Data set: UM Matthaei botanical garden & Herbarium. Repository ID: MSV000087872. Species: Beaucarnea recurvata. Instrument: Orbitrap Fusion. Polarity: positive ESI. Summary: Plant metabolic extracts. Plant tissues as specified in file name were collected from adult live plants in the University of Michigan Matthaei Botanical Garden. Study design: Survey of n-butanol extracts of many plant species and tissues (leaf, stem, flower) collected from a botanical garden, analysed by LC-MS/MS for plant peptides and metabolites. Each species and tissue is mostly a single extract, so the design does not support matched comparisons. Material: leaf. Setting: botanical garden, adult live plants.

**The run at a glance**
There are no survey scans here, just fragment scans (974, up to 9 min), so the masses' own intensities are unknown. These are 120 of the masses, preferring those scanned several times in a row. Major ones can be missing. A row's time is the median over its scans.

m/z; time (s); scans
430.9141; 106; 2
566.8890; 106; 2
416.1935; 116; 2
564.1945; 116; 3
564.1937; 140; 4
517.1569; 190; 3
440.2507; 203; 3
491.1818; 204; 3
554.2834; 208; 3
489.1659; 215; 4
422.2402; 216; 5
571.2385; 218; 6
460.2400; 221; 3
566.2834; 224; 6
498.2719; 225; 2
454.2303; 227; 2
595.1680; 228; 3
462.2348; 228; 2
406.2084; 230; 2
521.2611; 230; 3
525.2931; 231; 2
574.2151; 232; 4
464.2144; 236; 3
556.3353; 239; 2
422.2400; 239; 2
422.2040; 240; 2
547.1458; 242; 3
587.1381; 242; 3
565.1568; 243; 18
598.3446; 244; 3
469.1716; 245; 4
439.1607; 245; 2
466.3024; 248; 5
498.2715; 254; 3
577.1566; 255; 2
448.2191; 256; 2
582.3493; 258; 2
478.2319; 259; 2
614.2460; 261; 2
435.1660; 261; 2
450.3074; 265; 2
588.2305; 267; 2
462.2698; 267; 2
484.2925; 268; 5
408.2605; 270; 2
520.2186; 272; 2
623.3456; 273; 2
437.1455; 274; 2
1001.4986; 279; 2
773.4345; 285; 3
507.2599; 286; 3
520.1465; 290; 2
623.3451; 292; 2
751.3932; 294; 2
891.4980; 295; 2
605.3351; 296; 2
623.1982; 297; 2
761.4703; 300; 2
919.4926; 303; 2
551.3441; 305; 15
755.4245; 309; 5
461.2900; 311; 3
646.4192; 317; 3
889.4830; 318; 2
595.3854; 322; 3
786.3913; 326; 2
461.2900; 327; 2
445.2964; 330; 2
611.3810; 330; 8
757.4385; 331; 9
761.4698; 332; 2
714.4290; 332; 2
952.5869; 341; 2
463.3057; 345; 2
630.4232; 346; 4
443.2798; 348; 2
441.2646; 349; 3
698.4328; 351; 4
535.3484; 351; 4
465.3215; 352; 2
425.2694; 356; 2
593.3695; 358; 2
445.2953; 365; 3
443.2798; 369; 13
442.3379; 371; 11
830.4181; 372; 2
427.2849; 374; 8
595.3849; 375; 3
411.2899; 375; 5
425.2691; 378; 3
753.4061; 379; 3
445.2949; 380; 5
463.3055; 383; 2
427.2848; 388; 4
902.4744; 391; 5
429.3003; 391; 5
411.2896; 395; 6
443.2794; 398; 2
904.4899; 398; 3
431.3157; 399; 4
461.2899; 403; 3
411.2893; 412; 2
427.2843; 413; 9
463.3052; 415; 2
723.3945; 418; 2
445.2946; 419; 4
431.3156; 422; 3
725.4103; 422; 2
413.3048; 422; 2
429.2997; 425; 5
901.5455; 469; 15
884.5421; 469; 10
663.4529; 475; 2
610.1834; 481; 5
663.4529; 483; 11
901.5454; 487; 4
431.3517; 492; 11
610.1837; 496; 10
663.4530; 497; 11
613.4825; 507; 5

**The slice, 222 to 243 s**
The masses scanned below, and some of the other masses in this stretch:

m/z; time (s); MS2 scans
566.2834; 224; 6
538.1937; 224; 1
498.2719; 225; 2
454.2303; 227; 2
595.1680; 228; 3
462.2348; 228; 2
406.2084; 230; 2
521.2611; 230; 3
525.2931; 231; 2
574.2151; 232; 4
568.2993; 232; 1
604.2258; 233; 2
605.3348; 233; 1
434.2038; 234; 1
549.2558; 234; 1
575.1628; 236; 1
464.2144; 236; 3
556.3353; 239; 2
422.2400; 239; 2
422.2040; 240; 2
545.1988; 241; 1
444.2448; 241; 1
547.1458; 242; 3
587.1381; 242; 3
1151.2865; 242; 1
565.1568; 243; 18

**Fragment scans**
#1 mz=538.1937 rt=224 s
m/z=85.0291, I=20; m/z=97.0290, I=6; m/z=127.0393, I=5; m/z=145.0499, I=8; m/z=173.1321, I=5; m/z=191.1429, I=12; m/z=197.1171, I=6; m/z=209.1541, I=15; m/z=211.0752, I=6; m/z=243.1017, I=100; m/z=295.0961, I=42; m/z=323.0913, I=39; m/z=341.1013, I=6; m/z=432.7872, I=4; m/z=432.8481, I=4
Composition C25H32NO12+; not identified further. This scan alone may not settle the call. (p = 0.92).
Peak assignments:
  85.0291 C4H5O2+
  97.0290 C5H5O2+
  127.0393 C6H7O3+
  145.0499 C6H9O4+
  173.1321 C13H17+
  191.1429 C13H19O+
  197.1171 C11H17O3+
  209.1541 C13H21O2+
  211.0752 C14H11O2+
  243.1017 C15H15O3+
  295.0961 C18H15O4+
  341.1013 C19H17O6+

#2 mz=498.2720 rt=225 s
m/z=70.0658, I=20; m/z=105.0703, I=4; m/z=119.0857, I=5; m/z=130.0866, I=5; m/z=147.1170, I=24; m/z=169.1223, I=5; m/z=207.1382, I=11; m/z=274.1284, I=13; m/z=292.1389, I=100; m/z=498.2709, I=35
Small ions: 147.1170 C11H15+, 130.0866 C6H12NO2+, 119.0857 C9H11+, 70.0658 C4H8N+. Tentative formulas, best first: C25H40NO9+ 0.24. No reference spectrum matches.

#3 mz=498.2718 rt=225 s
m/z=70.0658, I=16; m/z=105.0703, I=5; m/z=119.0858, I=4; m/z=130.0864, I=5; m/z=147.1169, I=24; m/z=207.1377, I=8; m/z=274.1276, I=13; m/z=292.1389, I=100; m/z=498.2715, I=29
Small ions: 147.1169 C11H15+, 130.0864 C6H12NO2+, 70.0658 C4H8N+. Tentative formulas, best first: C25H40NO9+ 0.21. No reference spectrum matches.

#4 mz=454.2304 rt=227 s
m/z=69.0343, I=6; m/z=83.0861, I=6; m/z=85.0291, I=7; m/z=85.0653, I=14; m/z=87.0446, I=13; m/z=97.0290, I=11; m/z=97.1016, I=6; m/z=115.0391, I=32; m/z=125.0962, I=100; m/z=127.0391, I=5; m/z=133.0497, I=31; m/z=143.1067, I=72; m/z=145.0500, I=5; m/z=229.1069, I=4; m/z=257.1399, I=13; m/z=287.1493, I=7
Likely formula C19H32O11 ([M+NH4]+, ion C19H36NO11+). (p = 0.93). Class: Fatty Acyls.
Structure candidates for C19H32O11 [M+NH4]+, most likely first:
  CC(=O)CCC=C(C)COC1OC(COC2OCC(O)(CO)C2O)C(O)C(O)C1O (in silico): 0.15
  other: 0.85
Peak assignments:
  69.0343 C4H5O+
  83.0861 C6H11+
  85.0291 C4H5O2+
  85.0653 C5H9O+
  87.0446 C4H7O2+
  97.0290 C5H5O2+
  97.1016 C7H13+
  115.0391 C5H7O3+
  125.0962 C8H13O+
  127.0391 C6H7O3+
  133.0497 C5H9O4+
  143.1067 C8H15O2+
  145.0500 C6H9O4+
  229.1069 C11H17O5+
  257.1399 C13H21O5+
  287.1493 C14H23O6+

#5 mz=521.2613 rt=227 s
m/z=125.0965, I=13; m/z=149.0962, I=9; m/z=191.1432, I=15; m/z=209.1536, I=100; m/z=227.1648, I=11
Composition C24H41O12+; not identified further. (p = 1.00).
Peak assignments:
  125.0965 C8H13O+
  149.0962 C10H13O+
  191.1432 C13H19O+
  209.1536 C13H21O2+
  227.1648 C13H23O3+

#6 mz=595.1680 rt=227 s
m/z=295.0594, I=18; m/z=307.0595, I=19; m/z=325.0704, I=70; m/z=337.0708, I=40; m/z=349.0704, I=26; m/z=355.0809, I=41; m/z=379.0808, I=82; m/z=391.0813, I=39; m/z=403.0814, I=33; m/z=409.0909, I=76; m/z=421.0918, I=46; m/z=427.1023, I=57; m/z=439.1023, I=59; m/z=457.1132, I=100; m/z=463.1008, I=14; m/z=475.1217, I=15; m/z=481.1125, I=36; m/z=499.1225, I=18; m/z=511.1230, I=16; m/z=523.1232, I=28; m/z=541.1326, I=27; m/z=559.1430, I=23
C27H30O15, seen as [M+H]+. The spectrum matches Vicenin 2, O=c1cc(-c2ccc(O)cc2)oc2c(C3OC(CO)C(O)C(O)C3O)c(O)c(C3OC(CO)C(O)C(O)C3O)c(O)c12 (MSI level 2). A positional isomer or stereoisomer could give the same spectrum. Compound class: Flavonoids.
Peak assignments:
  295.0594 C17H11O5+
  307.0595 C18H11O5+
  325.0704 C18H13O6+
  337.0708 C19H13O6+
  355.0809 C19H15O7+
  427.1023 C22H19O9+
  457.1132 C23H21O10+
  463.1008 C25H19O9+
  481.1125 C25H21O10+
  499.1225 C25H23O11+
  511.1230 C26H23O11+
  523.1232 C27H23O11+
  541.1326 C27H25O12+ (loss of 3 H2O)
  559.1430 C27H27O13+ (loss of 2 H2O)

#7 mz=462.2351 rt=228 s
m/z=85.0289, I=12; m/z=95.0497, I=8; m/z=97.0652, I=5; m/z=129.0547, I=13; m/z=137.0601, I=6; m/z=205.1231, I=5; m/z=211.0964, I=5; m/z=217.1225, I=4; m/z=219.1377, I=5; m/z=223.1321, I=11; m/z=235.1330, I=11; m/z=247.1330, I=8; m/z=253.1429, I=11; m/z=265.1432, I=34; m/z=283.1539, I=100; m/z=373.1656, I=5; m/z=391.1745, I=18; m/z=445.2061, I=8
Tentative composition C21H36NO10+. This scan alone may not settle the call. (p = 0.51).
Peak assignments:
  85.0289 C4H5O2+
  95.0497 C6H7O+
  97.0652 C6H9O+
  129.0547 C6H9O3+
  137.0601 C8H9O2+
  205.1231 C13H17O2+
  211.0964 C11H15O4+
  217.1225 C14H17O2+
  219.1377 C14H19O2+
  223.1321 C13H19O3+
  235.1330 C14H19O3+
  247.1330 C15H19O3+
  253.1429 C14H21O4+
  265.1432 C15H21O4+
  283.1539 C15H23O5+
  373.1656 C21H25O6+
  391.1745 C21H27O7+
  445.2061 C21H33O10+ (loss of NH3)

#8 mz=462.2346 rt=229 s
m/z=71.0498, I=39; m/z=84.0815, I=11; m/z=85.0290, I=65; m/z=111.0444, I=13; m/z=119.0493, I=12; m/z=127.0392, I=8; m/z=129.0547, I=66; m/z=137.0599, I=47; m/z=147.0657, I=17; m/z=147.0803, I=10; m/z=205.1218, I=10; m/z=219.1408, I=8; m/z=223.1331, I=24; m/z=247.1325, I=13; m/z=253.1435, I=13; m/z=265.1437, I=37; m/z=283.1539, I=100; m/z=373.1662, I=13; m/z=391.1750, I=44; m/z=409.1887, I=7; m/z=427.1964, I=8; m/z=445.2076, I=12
Tentative composition C21H36NO10+. This ion alone may not settle the call. (p = 0.61).
Peak assignments:
  71.0498 C4H7O+
  85.0290 C4H5O2+
  111.0444 C6H7O2+
  119.0493 C8H7O+
  127.0392 C6H7O3+
  129.0547 C6H9O3+
  137.0599 C8H9O2+
  147.0657 C6H11O4+
  147.0803 C10H11O+
  205.1218 C13H17O2+
  223.1331 C13H19O3+
  247.1325 C15H19O3+
  253.1435 C14H21O4+
  265.1437 C15H21O4+
  283.1539 C15H23O5+
  373.1662 C21H25O6+
  391.1750 C21H27O7+
  427.1964 C21H31O9+ (loss of H2O + NH3)
  445.2076 C21H33O10+ (loss of NH3)

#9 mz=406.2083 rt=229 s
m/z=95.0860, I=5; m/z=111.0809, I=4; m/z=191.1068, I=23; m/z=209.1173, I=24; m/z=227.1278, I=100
Likely formula C18H28O9 ([M+NH4]+, ion C18H32NO9+). (p = 0.97). Class: Fatty Acyls.
Structure candidates for C18H28O9 [M+NH4]+, most likely first:
  12:4+3O fatty acyl hexoside, O=C(O)CC1CCC(=O)C1CC=CCCOC1OC(CO)C(O)C(O)C1O: 0.19
  O=C(O)CC1CCC(=O)C1CC=CCCOC1(O)C(CO)OCC(O)C1O: 0.04
  O=C(O)CC1CCC(=O)C1CC=CCCOC1C(CO)OC(O)C(O)C1O: 0.03
  O=C(O)CC1CCC(=O)C1CC=CCCOCC1OC(O)C(O)C(O)C1O: 0.03
  other: 0.71
Peak assignments:
  95.0860 C7H11+
  111.0809 C7H11O+
  191.1068 C12H15O2+
  209.1173 C12H17O3+
  227.1278 C12H19O4+

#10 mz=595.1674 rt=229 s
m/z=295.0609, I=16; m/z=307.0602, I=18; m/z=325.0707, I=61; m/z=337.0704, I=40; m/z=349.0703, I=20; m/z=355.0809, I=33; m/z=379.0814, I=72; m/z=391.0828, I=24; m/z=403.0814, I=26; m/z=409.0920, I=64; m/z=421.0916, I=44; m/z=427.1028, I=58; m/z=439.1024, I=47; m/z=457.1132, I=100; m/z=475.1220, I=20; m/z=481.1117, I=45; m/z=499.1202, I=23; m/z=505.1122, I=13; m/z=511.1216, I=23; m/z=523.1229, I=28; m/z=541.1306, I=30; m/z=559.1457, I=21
Level 2: Vicenin 2 | C27H30O15 | [M+H]+ | O=c1cc(-c2ccc(O)cc2)oc2c(C3OC(CO)C(O)C(O)C3O)c(O)c(C3OC(CO)C(O)C(O)C3O)c(O)c12 Alternative with the same formula: 5,7-dihydroxy-3-(4-hydroxyphenyl)-6,8-bis[3,4,5-trihydroxy-6-(hydroxymethyl)oxan-2-yl]chromen-4-one (O=c1c(-c2ccc(O)cc2)coc2c(C3OC(CO)C(O)C(O)C3O)c(O)c(C3OC(CO)C(O)C(O)C3O)c(O)c12). Belongs to Phenylpropanoids and polyketides / Flavonoids.
Peak assignments:
  295.0609 C17H11O5+
  307.0602 C18H11O5+
  325.0707 C18H13O6+
  337.0704 C19H13O6+
  355.0809 C19H15O7+
  427.1028 C22H19O9+
  457.1132 C23H21O10+
  481.1117 C25H21O10+
  505.1122 C27H21O10+
  511.1216 C26H23O11+
  523.1229 C27H23O11+
  559.1457 C27H27O13+ (loss of 2 H2O)

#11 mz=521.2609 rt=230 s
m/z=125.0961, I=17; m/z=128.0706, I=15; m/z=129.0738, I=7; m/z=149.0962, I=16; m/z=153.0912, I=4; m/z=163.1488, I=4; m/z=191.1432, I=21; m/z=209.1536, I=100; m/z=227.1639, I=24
Likely formula C24H40O12 ([M+H]+, ion C24H41O12+). (p = 0.93).
Peak assignments:
  125.0961 C8H13O+
  149.0962 C10H13O+
  153.0912 C9H13O2+
  163.1488 C12H19+
  191.1432 C13H19O+
  209.1536 C13H21O2+
  227.1639 C13H23O3+

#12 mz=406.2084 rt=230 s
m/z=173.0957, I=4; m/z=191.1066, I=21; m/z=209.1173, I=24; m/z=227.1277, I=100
[M+NH4]+ of C18H28O9; probably 12:4+3O fatty acyl hexoside, O=C(O)CC1CCC(=O)C1CC=CCCOC1OC(CO)C(O)C(O)C1O or a near isomer. (p = 0.71). Class: Fatty Acyls.
Structure candidates for C18H28O9 [M+NH4]+, most likely first:
  12:4+3O fatty acyl hexoside, O=C(O)CC1CCC(=O)C1CC=CCCOC1OC(CO)C(O)C(O)C1O: 0.33
  beta-Glucopyranosyl-11-hydroxyjasmonic acid, CC(C=CCC1C(=O)CCC1CC(=O)O)OC1OC(CO)C(O)C(O)C1O: 0.09
  O=C(O)CC1CCC(=O)C1CC=CCCOC1C(CO)OC(O)C(O)C1O: 0.06
  CC(C=CCC1C(=O)CCC1CC(=O)O)OC1(O)C(CO)OCC(O)C1O: 0.03
  other: 0.49
Peak assignments:
  173.0957 C12H13O+
  191.1066 C12H15O2+
  209.1173 C12H17O3+
  227.1277 C12H19O4+

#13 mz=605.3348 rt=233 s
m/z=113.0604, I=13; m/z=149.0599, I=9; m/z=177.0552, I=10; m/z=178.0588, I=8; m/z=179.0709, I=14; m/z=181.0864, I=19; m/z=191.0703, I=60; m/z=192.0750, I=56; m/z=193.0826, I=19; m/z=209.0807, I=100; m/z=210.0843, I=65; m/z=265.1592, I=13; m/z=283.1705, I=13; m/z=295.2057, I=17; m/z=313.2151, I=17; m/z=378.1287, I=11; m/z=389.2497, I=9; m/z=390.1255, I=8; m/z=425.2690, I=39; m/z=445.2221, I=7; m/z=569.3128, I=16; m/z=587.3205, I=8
Neutral losses: 2 H2O to 569.3128. Small ions: 113.0604 C6H9O2+. Formula: undetermined. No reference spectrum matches.

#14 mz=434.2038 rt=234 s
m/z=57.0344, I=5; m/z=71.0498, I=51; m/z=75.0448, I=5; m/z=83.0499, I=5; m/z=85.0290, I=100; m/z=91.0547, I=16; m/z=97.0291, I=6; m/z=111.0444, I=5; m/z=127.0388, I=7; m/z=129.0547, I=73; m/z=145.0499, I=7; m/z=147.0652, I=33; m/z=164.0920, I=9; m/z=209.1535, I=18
Likely formula C19H28O10 ([M+NH4]+, ion C19H32NO10+). (p = 0.99). Class: Organooxygen compounds.
Structure candidates for C19H28O10 [M+NH4]+, most likely first:
  hydrangeifolin I, CC1OC(OCC2OC(OCc3ccccc3)C(O)C(O)C2O)C(O)C(O)C1O: 0.15
  CC1OC(OC2C(OCc3ccccc3)OC(CO)C(O)C2O)C(O)C(O)C1O: 0.12
  other: 0.73
Peak assignments:
  57.0344 C3H5O+
  71.0498 C4H7O+
  75.0448 C3H7O2+
  83.0499 C5H7O+
  85.0290 C4H5O2+
  91.0547 C7H7+
  97.0291 C5H5O2+
  111.0444 C6H7O2+
  127.0388 C6H7O3+
  129.0547 C6H9O3+
  145.0499 C6H9O4+
  147.0652 C6H11O4+
  164.0920 C6H14NO4+
  209.1535 C13H21O2+

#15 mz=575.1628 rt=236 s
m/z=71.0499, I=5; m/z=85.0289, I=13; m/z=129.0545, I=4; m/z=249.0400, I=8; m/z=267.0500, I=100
Small ions: 85.0289 C4H5O2+, 71.0499 C4H7O+. Formula: undetermined. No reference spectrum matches.

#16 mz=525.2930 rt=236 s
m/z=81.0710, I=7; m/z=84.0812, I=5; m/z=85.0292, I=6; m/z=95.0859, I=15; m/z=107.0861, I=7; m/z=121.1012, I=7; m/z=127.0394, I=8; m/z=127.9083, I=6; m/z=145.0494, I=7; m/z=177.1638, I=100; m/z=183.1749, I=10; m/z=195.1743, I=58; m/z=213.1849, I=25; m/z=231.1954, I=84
Tentative composition C24H45O12+. (p = 0.79).
Peak assignments:
  85.0292 C4H5O2+
  95.0859 C7H11+
  107.0861 C8H11+
  121.1012 C9H13+
  127.0394 C6H7O3+
  145.0494 C6H9O4+
  177.1638 C13H21+
  183.1749 C12H23O+
  195.1743 C13H23O+
  213.1849 C13H25O2+
  231.1954 C13H27O3+

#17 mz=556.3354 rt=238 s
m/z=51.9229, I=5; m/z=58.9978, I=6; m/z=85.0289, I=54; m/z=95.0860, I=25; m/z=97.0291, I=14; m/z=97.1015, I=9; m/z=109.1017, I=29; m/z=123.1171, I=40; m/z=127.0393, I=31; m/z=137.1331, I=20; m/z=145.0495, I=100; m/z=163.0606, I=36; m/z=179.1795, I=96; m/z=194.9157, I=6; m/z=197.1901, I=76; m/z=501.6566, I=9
Tentatively CC(CCC1C(C)CC(OC2OC(CO)C(O)C(O)C2O)CC1(C)C)OC1OC(CO)C(O)C(O)C1O or a related isomer (C25H46O12, [M+NH4]+). (p = 0.51).
Peak assignments:
  85.0289 C4H5O2+
  95.0860 C7H11+
  97.0291 C5H5O2+
  97.1015 C7H13+
  109.1017 C8H13+
  123.1171 C9H15+
  127.0393 C6H7O3+
  137.1331 C10H17+
  145.0495 C6H9O4+
  163.0606 C6H11O5+
  179.1795 C13H23+
  197.1901 C13H25O+

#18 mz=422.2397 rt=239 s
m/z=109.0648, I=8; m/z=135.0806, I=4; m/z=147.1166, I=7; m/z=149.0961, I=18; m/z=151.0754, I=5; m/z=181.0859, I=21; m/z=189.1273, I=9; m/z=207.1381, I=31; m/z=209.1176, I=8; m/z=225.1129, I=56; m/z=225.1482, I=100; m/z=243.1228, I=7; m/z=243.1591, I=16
Likely formula C19H32O9 ([M+NH4]+, ion C19H36NO9+). This scan alone may not settle the call. (p = 0.74).
Peak assignments:
  109.0648 C7H9O+
  135.0806 C9H11O+
  147.1166 C11H15+
  149.0961 C10H13O+
  151.0754 C9H11O2+
  181.0859 C10H13O3+
  189.1273 C13H17O+
  207.1381 C13H19O2+
  209.1176 C12H17O3+
  225.1129 C12H17O4+
  225.1482 C13H21O3+
  243.1228 C12H19O5+
  243.1591 C13H23O4+

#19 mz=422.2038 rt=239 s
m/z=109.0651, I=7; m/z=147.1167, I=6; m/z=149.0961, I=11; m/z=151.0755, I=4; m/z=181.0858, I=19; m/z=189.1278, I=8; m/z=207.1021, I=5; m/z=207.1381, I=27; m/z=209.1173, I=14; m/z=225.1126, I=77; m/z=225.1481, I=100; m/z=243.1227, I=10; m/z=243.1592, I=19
Tentative composition C18H32NO10+. This scan alone may not settle the call. (p = 0.68).
Peak assignments:
  109.0651 C7H9O+
  147.1167 C11H15+
  149.0961 C10H13O+
  151.0755 C9H11O2+
  181.0858 C10H13O3+
  189.1278 C13H17O+
  207.1021 C12H15O3+
  207.1381 C13H19O2+
  209.1173 C12H17O3+
  225.1126 C12H17O4+
  225.1481 C13H21O3+
  243.1227 C12H19O5+
  243.1592 C13H23O4+

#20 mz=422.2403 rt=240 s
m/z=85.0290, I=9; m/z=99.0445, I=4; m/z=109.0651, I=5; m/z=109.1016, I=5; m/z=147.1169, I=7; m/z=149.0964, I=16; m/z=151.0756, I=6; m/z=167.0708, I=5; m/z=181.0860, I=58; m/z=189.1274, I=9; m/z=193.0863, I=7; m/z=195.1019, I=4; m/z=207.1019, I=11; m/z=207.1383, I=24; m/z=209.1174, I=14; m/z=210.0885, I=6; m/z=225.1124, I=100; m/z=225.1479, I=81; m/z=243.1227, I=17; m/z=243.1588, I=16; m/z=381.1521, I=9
Likely formula C19H32O9 ([M+NH4]+, ion C19H36NO9+). This scan alone may not settle the call. (p = 0.75).
Peak assignments:
  85.0290 C4H5O2+
  99.0445 C5H7O2+
  109.0651 C7H9O+
  109.1016 C8H13+
  147.1169 C11H15+
  149.0964 C10H13O+
  151.0756 C9H11O2+
  167.0708 C9H11O3+
  181.0860 C10H13O3+
  189.1274 C13H17O+
  193.0863 C11H13O3+
  195.1019 C11H15O3+
  207.1019 C12H15O3+
  207.1383 C13H19O2+
  209.1174 C12H17O3+
  225.1124 C12H17O4+
  225.1479 C13H21O3+
  243.1227 C12H19O5+
  243.1588 C13H23O4+

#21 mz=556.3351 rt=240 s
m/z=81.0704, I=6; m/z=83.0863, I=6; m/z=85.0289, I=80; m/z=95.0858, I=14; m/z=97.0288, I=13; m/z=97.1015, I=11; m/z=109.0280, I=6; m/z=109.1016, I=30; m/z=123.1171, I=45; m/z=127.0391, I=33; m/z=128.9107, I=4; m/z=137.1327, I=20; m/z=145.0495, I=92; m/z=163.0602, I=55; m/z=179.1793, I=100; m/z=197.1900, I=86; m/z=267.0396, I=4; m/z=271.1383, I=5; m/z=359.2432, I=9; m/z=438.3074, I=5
Tentatively CC(CCC1C(C)CC(OC2OC(CO)C(O)C(O)C2O)CC1(C)C)OC1OC(CO)C(O)C(O)C1O or a related isomer (C25H46O12, [M+NH4]+). (p = 0.51).
Peak assignments:
  81.0704 C6H9+
  83.0863 C6H11+
  85.0289 C4H5O2+
  95.0858 C7H11+
  97.0288 C5H5O2+
  97.1015 C7H13+
  109.0280 C6H5O2+
  109.1016 C8H13+
  123.1171 C9H15+
  127.0391 C6H7O3+
  137.1327 C10H17+
  145.0495 C6H9O4+
  163.0602 C6H11O5+
  179.1793 C13H23+
  197.1900 C13H25O+
  271.1383 C10H23O8+
  359.2432 C19H35O6+
  438.3074 C21H44NO8+

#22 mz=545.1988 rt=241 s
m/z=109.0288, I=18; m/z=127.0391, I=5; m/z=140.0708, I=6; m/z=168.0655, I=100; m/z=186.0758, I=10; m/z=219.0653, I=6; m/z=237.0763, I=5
Small ions: 140.0708 C7H10NO2+, 109.0288 C6H5O2+. Tentative formulas, best first: C23H33N2O13+ 0.23. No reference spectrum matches.

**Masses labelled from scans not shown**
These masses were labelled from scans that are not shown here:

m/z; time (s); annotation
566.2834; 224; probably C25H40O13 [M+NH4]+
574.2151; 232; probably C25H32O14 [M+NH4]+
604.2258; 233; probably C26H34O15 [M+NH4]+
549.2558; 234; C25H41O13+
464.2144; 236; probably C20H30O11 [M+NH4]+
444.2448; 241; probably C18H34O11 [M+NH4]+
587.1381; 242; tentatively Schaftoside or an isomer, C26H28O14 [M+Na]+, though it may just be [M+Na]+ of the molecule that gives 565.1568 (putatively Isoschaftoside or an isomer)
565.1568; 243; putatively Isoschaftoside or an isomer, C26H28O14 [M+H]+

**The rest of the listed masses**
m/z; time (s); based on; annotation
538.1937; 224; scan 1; probably C25H32NO12+
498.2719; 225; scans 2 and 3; no label
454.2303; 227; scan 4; probably C19H32O11 [M+NH4]+
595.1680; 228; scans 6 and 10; putatively Vicenin 2, C27H30O15 [M+H]+
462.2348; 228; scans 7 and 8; tentatively C21H36NO10+
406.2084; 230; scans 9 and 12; likely 12:4+3O fatty acyl hexoside or an isomer, C18H28O9 [M+NH4]+
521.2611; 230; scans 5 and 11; probably C24H40O12 [M+H]+
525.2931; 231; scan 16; tentatively C24H45O12+
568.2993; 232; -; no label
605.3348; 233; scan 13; no label
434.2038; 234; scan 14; probably C19H28O10 [M+NH4]+
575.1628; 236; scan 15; no label
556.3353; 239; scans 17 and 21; tentatively CC(CCC1C(C)CC(OC2OC(CO)C(O)C(O)C2O)CC1(C)C)OC1OC(CO)C(O)C(O)C1O or an isomer, C25H46O12 [M+NH4]+
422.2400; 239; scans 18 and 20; probably C19H32O9 [M+NH4]+
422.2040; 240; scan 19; tentatively C18H32NO10+
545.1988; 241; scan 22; no label
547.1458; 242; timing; probably [M+H-H2O]+ of the molecule that gives 565.1568 (putatively Isoschaftoside or an isomer)
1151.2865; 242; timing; probably [2M+Na]+ of the molecule that gives 565.1568 (putatively Isoschaftoside or an isomer)

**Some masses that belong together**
- At 243 s, 3 masses probably come from one molecule, putatively Isoschaftoside or an isomer (C26H28O14): 565.1568 [M+H]+, 547.1458 [M+H-H2O]+ and 1151.2865 [2M+Na]+.